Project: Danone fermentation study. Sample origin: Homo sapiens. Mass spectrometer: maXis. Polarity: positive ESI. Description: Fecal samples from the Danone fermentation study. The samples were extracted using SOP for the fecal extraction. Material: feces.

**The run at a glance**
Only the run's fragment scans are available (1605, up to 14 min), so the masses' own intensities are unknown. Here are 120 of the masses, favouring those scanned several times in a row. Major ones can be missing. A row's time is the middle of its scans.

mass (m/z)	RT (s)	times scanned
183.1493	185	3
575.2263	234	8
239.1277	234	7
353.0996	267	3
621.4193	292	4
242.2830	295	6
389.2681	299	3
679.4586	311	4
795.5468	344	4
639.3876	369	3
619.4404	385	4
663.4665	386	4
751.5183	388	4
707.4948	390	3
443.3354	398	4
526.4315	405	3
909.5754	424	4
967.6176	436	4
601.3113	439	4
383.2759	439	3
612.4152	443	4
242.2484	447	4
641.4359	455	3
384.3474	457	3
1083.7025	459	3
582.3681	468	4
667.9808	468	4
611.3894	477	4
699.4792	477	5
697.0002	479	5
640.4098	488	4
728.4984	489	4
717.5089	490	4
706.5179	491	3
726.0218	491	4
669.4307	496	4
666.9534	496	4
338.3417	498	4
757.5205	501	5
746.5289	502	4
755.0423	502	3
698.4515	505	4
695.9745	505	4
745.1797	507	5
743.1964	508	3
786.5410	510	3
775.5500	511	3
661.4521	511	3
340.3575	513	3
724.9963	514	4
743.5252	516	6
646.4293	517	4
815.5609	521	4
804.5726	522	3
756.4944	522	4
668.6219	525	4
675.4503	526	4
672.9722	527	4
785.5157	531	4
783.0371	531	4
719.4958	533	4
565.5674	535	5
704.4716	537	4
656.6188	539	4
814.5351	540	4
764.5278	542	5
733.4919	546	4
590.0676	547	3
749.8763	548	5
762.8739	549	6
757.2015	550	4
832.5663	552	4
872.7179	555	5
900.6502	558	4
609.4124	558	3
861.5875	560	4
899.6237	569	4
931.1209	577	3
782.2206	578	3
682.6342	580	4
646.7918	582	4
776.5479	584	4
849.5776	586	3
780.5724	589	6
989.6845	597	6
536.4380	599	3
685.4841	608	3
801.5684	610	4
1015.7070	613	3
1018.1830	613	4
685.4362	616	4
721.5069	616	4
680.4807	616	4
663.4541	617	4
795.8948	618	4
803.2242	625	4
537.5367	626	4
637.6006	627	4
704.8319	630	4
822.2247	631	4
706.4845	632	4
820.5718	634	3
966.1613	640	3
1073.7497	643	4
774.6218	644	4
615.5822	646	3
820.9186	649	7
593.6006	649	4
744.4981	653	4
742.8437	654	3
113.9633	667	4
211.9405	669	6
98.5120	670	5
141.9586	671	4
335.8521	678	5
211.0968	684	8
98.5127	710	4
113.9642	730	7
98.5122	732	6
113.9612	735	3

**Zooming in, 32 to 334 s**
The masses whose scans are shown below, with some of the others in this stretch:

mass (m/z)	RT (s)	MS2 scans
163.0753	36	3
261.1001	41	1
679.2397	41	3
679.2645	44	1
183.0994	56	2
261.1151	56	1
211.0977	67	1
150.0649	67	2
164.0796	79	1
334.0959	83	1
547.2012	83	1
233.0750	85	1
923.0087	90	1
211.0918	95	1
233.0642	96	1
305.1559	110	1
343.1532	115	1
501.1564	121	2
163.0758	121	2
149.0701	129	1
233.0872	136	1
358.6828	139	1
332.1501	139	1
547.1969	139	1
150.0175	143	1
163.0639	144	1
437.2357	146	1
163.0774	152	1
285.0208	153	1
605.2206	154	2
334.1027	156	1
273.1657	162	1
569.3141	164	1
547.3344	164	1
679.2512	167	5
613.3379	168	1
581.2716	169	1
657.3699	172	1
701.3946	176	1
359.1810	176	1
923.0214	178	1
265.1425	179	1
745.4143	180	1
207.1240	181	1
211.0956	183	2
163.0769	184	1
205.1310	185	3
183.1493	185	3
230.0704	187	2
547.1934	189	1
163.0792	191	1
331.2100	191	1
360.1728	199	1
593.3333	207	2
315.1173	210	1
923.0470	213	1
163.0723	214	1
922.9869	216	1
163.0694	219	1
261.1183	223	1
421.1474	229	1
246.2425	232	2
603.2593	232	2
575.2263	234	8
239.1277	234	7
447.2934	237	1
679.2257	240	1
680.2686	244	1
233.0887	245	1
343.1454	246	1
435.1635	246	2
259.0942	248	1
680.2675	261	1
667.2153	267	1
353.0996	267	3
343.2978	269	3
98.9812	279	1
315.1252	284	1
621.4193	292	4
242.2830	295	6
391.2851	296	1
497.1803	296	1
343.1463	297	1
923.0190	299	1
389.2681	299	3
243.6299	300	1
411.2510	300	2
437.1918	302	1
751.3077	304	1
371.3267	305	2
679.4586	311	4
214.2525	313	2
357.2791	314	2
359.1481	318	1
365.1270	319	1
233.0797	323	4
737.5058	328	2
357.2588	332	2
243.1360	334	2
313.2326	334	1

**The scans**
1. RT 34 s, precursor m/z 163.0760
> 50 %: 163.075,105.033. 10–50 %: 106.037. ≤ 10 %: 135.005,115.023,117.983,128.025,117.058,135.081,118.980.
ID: Ion formula C10H11O2+; adduct and structure open. A better scan would help confirm this. Confidence 0.96.
Candidates, with the chance of each:
- Benzoylacetone, CC(=O)CC(=O)c1ccccc1 as [M+H]+, p=0.26
- Allyl benzoate, C=CCOC(=O)c1ccccc1 as [M+H]+, p=0.17
- 3-hydroxypropyl benzoate, O=C(OCCCO)c1ccccc1 as [M+H-H2O]+, p=0.03
- other, p=0.54
Fragment ions:
- 105.033: C7H5O+ (C3H6O lost)
- 135.081: C9H11O+ (CO lost)
- 163.075: precursor

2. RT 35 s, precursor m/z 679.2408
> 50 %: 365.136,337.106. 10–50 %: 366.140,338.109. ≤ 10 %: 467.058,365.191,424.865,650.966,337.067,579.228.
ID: Ion formula probably C35H35N8O5S+. A better scan would help confirm this. Confidence 0.62.
Candidates for C35H34N8O5S [M+H]+, with the chance of each:
- [C-]#[N+]C(=Cc1cc2c(s1)-c1ccc(N(C)CCOC(=O)NCc3ccc(COc4nc(N)nc5nc[nH]c45)cc3)cc1C2(C)C)C(=O)OC, p=0.17
- COC(=O)C(C#N)=Cc1cc2c(s1)-c1ccc(N(C)CCOC(=O)NCc3ccc(COc4nc(N)nc5nc[nH]c45)cc3)cc1C2(C)C, p=0.07
- other, p=0.76

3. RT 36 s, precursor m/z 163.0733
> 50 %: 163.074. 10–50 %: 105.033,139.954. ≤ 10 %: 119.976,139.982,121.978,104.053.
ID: Ion formula probably C10H11O2+. Confidence 0.72.
Candidates for C10H10O2 [M+H]+, with the chance of each:
- Allyl benzoate, C=CCOC(=O)c1ccccc1, p=0.04
- Benzoylacetone, CC(=O)CC(=O)c1ccccc1, p=0.04
- 1-(7-methoxycyclohepta-1,3,4,6-tetraen-1-yl)ethanone, COC1=CC=C=CC=C1C(C)=O, p=0.03
- other, p=0.89
Fragment ions:
- 105.033: C7H5O+ (C3H6O lost)
- 163.074: precursor

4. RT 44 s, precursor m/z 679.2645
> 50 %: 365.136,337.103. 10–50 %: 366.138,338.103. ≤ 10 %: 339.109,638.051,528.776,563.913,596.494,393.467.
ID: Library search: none. Candidate ion formulas, none certain: C39H39N2O9+ 0.08.

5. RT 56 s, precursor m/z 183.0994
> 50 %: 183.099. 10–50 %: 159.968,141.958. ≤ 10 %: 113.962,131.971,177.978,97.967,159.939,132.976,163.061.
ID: Likely inorganic or metal-containing ion. Confidence 0.80.

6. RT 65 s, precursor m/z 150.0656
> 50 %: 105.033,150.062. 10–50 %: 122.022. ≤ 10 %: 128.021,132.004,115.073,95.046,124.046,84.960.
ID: Ion formula probably C7H8N3O+. A better scan would help confirm this.

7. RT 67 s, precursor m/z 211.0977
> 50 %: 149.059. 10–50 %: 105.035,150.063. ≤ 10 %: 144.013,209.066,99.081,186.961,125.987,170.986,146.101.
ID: Likely 2-(2-Hydroxyethoxy)ethyl benzoate, O=C(OCCOCCO)c1ccccc1 (C11H14O4, [M+H]+). Confidence 0.77. Class: Benzene and substituted derivatives. A better scan would help confirm this.
Candidates for C11H14O4 [M+H]+, with the chance of each:
- 2-(2-Hydroxyethoxy)ethyl benzoate, O=C(OCCOCCO)c1ccccc1, p=0.77
- other, p=0.23
Fragment ions:
- 99.081: C6H11O+ (C5H4O3 lost)
- 149.059: C9H9O2+ (*CCOC(=O)c1ccccc1)

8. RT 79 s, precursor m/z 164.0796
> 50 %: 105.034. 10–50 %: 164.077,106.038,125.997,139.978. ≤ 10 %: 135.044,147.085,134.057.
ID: Ion formula probably C10H11O2+. The selected precursor is its M+1 isotope peak. Confidence 0.82.

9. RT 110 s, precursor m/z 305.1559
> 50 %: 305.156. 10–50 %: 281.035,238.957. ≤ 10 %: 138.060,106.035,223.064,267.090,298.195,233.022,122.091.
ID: Ion formula C12H26NaO7+; adduct and structure open. Another ion of the same compound would help confirm this.

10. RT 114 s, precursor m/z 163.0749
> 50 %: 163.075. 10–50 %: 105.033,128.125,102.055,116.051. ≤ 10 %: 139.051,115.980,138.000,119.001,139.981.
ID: Ion C10H11O2+, likely [M+H]+ of C10H10O2; structure open.

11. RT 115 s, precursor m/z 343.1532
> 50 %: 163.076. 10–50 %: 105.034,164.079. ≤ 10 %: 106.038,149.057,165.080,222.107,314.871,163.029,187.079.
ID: [M+H]+ of C20H22O5; best candidate, uncertain: Di(propylene glycol) dibenzoate, CC(COCC(C)OC(=O)c1ccccc1)OC(=O)c1ccccc1. A better scan would help confirm this. Confidence 0.52.
Candidates for C20H22O5 [M+H]+, with the chance of each:
- Di(propylene glycol) dibenzoate, CC(COCC(C)OC(=O)c1ccccc1)OC(=O)c1ccccc1, p=0.52
- 2-(2-benzoyloxypropoxy)propyl benzoate, CC(COC(=O)c1ccccc1)OCC(C)OC(=O)c1ccccc1, p=0.07
- 3-(3-benzoyloxypropoxy)propyl benzoate, O=C(OCCCOCCCOC(=O)c1ccccc1)c1ccccc1, p=0.05
- other, p=0.36
Fragment ions:
- 163.076: C10H11O2+ (C10H12O3 lost)

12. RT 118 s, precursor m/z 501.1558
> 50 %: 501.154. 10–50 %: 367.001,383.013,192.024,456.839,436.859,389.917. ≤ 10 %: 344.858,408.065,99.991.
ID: Ion formula probably C20H30NaO13+. A better scan would help confirm this.

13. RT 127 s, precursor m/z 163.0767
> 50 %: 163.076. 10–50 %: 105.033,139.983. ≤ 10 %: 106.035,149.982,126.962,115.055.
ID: Ion C10H11O2+, likely [M+H]+ of C10H10O2; structure open. Confidence 0.73.
Candidates for C10H10O2 [M+H]+, with the chance of each:
- Allyl benzoate, C=CCOC(=O)c1ccccc1, p=0.17
- Benzoylacetone, CC(=O)CC(=O)c1ccccc1, p=0.11
- 1-(7-methoxycyclohepta-1,3,4,6-tetraen-1-yl)ethanone, COC1=CC=C=CC=C1C(C)=O, p=0.08
- 1-hexa-1,3,5-triynoxybutan-2-ol, C#CC#CC#COCC(O)CC, p=0.07
- cyclopropyl benzoate, O=C(OC1CC1)c1ccccc1, p=0.05
- other, p=0.52
Fragment ions:
- 105.033: C7H5O+ (C3H6O lost)
- 115.055: C9H7+ (CH4O2 lost)
- 163.076: precursor

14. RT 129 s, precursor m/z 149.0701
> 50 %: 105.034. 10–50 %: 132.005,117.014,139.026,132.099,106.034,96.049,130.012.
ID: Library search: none. Candidate ion formulas, none certain: C8H9N2O+ 0.17.

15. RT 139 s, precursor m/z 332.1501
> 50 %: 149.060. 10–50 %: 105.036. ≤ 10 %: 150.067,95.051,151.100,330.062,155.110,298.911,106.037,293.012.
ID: Ion formula probably C18H22NO5+. Another ion of the same compound would help confirm this. Confidence 0.57.
Fragment ions:
- 149.060: C9H9O2+ (C9H13NO3 lost)

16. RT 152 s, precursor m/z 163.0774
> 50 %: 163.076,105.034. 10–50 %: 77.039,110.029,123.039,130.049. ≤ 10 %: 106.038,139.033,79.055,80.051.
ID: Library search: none. No formula scored well. Low-mass fragments fit 79.055 C6H7+, 77.039 C6H5+.

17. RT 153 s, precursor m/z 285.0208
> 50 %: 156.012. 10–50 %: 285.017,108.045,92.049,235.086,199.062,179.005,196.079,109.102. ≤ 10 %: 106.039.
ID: [M+H]+ of C10H9ClN4O2S; best candidate, uncertain: Sulfachloropyridazine, Nc1ccc(S(=O)(=O)Nc2ccc(Cl)nn2)cc1. Confidence 0.58.
Candidates for C10H9ClN4O2S [M+H]+, with the chance of each:
- Sulfachloropyridazine, Nc1ccc(S(=O)(=O)Nc2ccc(Cl)nn2)cc1, p=0.58
- Sulfaclozine, Nc1ccc(S(=O)(=O)Nc2cncc(Cl)n2)cc1, p=0.37
- other, p=0.05
Fragment ions:
- 92.049: C6H6N+ (C4H4ClN3O2S lost)
- 106.039: C5H4N3+ (C5H6ClNO2S lost)
- 108.045: C6H6NO+ (C4H4ClN3OS lost)
- 156.012: C6H6NO2S+ (C4H4ClN3 lost)
- 199.062: C10H7N4O+

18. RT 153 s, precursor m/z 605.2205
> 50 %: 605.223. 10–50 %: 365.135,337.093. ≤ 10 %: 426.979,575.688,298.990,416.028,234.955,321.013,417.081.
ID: Ion formula probably C28H38NaO13+. A better scan would help confirm this.

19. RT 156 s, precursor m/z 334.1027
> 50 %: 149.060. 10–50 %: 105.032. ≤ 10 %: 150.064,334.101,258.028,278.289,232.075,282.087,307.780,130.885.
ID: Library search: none. Candidate ion formulas, none certain: C15H16N3O6+ 0.60. If right, neutral C15H15N3O6, [M+H]+. Assuming C15H16N3O6+: assigned product ions: 149.060 C9H9O2+, 105.032 C7H5O+.

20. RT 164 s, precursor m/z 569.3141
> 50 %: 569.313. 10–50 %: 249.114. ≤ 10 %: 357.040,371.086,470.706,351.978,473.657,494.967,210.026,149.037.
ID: Ion formula probably C24H50NaO13+. Another ion of the same compound would help confirm this.

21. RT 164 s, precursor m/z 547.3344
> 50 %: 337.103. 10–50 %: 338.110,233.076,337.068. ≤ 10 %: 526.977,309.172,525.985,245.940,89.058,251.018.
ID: Ion formula C24H51O13+; adduct and structure open. A better scan would help confirm this. Much of the strong signal is not assigned to this ion.

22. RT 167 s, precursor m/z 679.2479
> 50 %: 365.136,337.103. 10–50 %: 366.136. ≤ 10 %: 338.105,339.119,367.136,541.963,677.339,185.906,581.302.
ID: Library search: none. Candidate ion formulas, none certain: C33H40N2NaO12+ 0.14.

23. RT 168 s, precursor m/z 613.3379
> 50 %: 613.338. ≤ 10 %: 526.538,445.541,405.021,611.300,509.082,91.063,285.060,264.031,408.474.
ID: Ion formula probably C26H54NaO14+. Another ion of the same compound would help confirm this.

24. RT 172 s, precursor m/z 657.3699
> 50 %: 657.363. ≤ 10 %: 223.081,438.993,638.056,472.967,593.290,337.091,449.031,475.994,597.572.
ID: Ion formula probably C28H58NaO15+. Another ion of the same compound would help confirm this.

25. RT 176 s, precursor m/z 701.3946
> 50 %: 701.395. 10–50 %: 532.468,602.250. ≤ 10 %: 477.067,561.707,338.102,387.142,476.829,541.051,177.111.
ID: Ion formula probably C30H62NaO16+. Another ion of the same compound would help confirm this.

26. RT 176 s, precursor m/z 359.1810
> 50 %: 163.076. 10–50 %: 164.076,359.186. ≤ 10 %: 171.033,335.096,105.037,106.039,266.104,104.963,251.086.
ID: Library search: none. No formula scored well. Low-mass fragments fit 106.039 C5H4N3+.

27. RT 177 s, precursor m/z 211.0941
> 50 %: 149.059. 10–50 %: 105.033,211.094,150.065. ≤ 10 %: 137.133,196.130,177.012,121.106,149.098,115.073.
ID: Ion formula probably C9H16NaO4+. A better scan would help confirm this.

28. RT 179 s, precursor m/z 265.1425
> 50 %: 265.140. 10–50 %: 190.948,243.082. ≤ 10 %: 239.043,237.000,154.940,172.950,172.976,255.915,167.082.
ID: Ion formula probably C13H22NaO4+. A better scan would help confirm this.

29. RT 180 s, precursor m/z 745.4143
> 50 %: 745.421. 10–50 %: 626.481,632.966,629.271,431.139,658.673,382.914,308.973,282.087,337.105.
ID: Ion formula probably C32H66NaO17+. Another ion of the same compound would help confirm this.

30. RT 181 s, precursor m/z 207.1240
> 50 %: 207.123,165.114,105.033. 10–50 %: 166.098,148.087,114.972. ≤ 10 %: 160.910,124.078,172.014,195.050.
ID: Ion formula C10H15N4O+; adduct and structure open. A better scan would help confirm this. Confidence 0.91.
Fragment ions:
- 105.033: C7H5O+ (C3H10N4 lost)
- 148.087: C8H10N3+ (C2H5NO lost)
- 165.114: C8H13N4+ (C2H2O lost)
- 166.098: C8H12N3O+ (C2H3N lost)
- 207.123: precursor

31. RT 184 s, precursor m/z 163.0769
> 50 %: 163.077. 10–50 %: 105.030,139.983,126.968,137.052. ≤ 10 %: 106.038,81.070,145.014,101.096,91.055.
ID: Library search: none. No formula scored well. Low-mass fragments fit 91.055 C7H7+, 81.070 C6H9+. Commonly read as 91.055 (benzyl or tropylium), though other structures fit.

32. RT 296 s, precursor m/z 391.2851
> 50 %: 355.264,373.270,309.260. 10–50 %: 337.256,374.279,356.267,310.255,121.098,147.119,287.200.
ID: Ion formula C24H39O4+; adduct and structure open. A better scan would help confirm this.

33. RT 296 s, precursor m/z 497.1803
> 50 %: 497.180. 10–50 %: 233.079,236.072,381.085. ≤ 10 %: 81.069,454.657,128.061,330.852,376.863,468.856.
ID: Ion formula probably C25H30NaO9+. A better scan would help confirm this.

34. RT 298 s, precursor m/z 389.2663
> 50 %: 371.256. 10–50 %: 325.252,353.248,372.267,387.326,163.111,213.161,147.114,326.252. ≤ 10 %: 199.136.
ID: Ion C24H37O4+, likely [M+H]+ of C24H36O4; structure open. A better scan would help confirm this. Confidence 0.82.
Candidates for C24H36O4 [M+H]+, with the chance of each:
- 3,12-Diketocholanic acid, CC(CCC(=O)O)C1CCC2C3CCC4CC(=O)CCC4(C)C3CC(=O)C12C, p=0.30
- other, p=0.70
Fragment ions:
- 163.111: C11H15O+
- 325.252: C23H33O+ (CH2O2 + H2O lost)
- 353.248: C24H33O2+ (2 H2O lost)
- 371.256: C24H35O3+ (H2O lost)
- 372.267: C24H36O3+•

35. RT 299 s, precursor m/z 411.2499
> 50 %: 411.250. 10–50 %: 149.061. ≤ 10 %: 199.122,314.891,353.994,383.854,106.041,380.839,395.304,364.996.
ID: Appears at about the same time as scan 34, and together they fit one molecule, C24H36O4, as [M+H]+ there and [M+Na]+ here. So this ion is probably C24H36NaO4+.

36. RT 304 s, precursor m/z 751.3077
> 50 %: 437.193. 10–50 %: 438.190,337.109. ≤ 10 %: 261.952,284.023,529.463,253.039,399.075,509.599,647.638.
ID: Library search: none. Candidate ion formulas, none certain: C40H51N2O8S2+ 0.24.

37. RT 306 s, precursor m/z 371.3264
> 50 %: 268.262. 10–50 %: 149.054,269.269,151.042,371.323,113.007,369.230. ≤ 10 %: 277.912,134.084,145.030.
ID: Ion formula probably C21H43N2O3+. Confidence 0.59.
Fragment ions:
- 268.262: C17H34NO+ (C4H9NO2 lost)
- 371.323: precursor

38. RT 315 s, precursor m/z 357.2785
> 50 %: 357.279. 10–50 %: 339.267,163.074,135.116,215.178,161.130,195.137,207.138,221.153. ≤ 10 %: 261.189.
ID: Ion formula C24H37O2+; adduct and structure open.

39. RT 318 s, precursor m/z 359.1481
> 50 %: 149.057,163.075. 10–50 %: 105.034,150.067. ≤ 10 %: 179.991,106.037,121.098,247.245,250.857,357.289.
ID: Ion formula C20H23O6+; adduct and structure open. A better scan would help confirm this. Confidence 0.96.
Fragment ions:
- 105.034: C7H5O+
- 150.067: C9H10O2+•
- 163.075: C10H11O2+ (C10H12O4 lost)

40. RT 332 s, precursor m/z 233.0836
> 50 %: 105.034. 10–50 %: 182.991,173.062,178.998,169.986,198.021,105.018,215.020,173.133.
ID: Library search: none. No formula scored well. Neutral losses: C2H4O2 to 173.062. Low-mass fragments fit 105.018 C3H5O4+.

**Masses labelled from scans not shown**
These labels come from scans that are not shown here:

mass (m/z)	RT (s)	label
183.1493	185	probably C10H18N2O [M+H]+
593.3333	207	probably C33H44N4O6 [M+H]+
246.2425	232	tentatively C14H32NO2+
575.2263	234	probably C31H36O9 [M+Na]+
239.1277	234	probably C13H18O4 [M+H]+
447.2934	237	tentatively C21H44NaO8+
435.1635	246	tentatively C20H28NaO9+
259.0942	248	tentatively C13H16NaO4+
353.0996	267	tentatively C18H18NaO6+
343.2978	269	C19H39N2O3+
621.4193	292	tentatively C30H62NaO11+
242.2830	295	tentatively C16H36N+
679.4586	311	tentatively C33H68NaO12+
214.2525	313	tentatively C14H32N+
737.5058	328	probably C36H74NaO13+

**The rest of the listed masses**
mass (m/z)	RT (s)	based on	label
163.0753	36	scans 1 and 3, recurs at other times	probably C10H11O2+ (perhaps background, or a peak's tail)
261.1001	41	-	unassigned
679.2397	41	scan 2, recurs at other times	tentatively C35H35N8O5S+ (perhaps background, or a peak's tail)
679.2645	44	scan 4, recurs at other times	unassigned (perhaps background, or a peak's tail)
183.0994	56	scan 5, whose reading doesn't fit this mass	unassigned
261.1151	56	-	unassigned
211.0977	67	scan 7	likely 2-(2-Hydroxyethoxy)ethyl benzoate, C11H14O4 [M+H]+, usually a lab contaminant
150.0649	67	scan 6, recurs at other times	tentatively C7H8N3O+ (perhaps background, or a peak's tail)
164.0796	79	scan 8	perhaps an isotope peak of C10H11O2+
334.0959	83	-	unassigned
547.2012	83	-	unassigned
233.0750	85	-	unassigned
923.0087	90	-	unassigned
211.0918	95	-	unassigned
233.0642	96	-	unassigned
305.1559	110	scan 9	probably C12H26NaO7+
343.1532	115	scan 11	tentatively Di(propylene glycol) dibenzoate, C20H22O5 [M+H]+, usually a lab contaminant
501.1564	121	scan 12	tentatively C20H30NaO13+
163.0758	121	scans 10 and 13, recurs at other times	probably C10H10O2 [M+H]+ (perhaps background, or a peak's tail)
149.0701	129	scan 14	unassigned
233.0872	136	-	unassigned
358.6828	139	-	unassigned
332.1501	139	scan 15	tentatively C18H22NO5+
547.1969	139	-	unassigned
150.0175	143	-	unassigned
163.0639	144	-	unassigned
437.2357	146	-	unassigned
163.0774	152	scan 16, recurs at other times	unassigned (perhaps background, or a peak's tail)
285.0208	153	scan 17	tentatively Sulfachloropyridazine, C10H9ClN4O2S [M+H]+, often an added standard
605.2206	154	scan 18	tentatively C28H38NaO13+
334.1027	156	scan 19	unassigned
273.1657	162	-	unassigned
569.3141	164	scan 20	tentatively C24H50NaO13+
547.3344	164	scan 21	probably C24H51O13+ (the spectrum may be mixed)
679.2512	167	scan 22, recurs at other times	unassigned (perhaps background, or a peak's tail)
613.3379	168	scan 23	tentatively C26H54NaO14+
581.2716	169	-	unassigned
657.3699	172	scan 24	tentatively C28H58NaO15+
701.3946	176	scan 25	tentatively C30H62NaO16+
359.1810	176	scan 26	unassigned
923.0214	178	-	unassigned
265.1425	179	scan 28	tentatively C13H22NaO4+
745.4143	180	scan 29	tentatively C32H66NaO17+
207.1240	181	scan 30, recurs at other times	probably C10H15N4O+ (perhaps background, or a peak's tail)
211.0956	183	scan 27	tentatively C9H16NaO4+
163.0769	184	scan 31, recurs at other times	unassigned (perhaps background, or a peak's tail)
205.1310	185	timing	probably [M+Na]+ of the molecule that gives 183.1493 (C10H18N2O)
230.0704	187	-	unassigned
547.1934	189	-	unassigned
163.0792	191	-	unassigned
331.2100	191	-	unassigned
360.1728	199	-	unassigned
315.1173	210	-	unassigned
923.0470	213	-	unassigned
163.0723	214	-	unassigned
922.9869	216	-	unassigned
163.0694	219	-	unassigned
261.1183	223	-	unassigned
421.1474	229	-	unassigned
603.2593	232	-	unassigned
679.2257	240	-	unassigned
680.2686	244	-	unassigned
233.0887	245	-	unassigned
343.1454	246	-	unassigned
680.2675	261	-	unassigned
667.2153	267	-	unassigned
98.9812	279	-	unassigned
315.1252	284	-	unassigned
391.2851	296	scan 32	probably C24H39O4+
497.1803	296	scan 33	tentatively C25H30NaO9+
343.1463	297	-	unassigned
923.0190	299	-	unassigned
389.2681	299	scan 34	probably C24H36O4 [M+H]+
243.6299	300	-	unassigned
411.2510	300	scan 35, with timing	probably [M+Na]+ of the molecule that gives 389.2681 (C24H36O4)
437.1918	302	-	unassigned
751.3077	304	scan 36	unassigned
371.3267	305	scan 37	tentatively C21H43N2O3+
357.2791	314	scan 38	probably C24H37O2+
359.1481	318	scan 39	probably C20H23O6+
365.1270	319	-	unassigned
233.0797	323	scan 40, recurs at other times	unassigned (perhaps background, or a peak's tail)
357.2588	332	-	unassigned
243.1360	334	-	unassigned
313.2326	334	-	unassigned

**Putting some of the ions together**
- At 185 s, 2 masses probably come from one molecule, C10H18N2O: 183.1493 [M+H]+ and 205.1310 [M+Na]+.
- At 299 s, 2 masses probably come from one molecule, C24H36O4: 389.2681 [M+H]+ and 411.2510 [M+Na]+.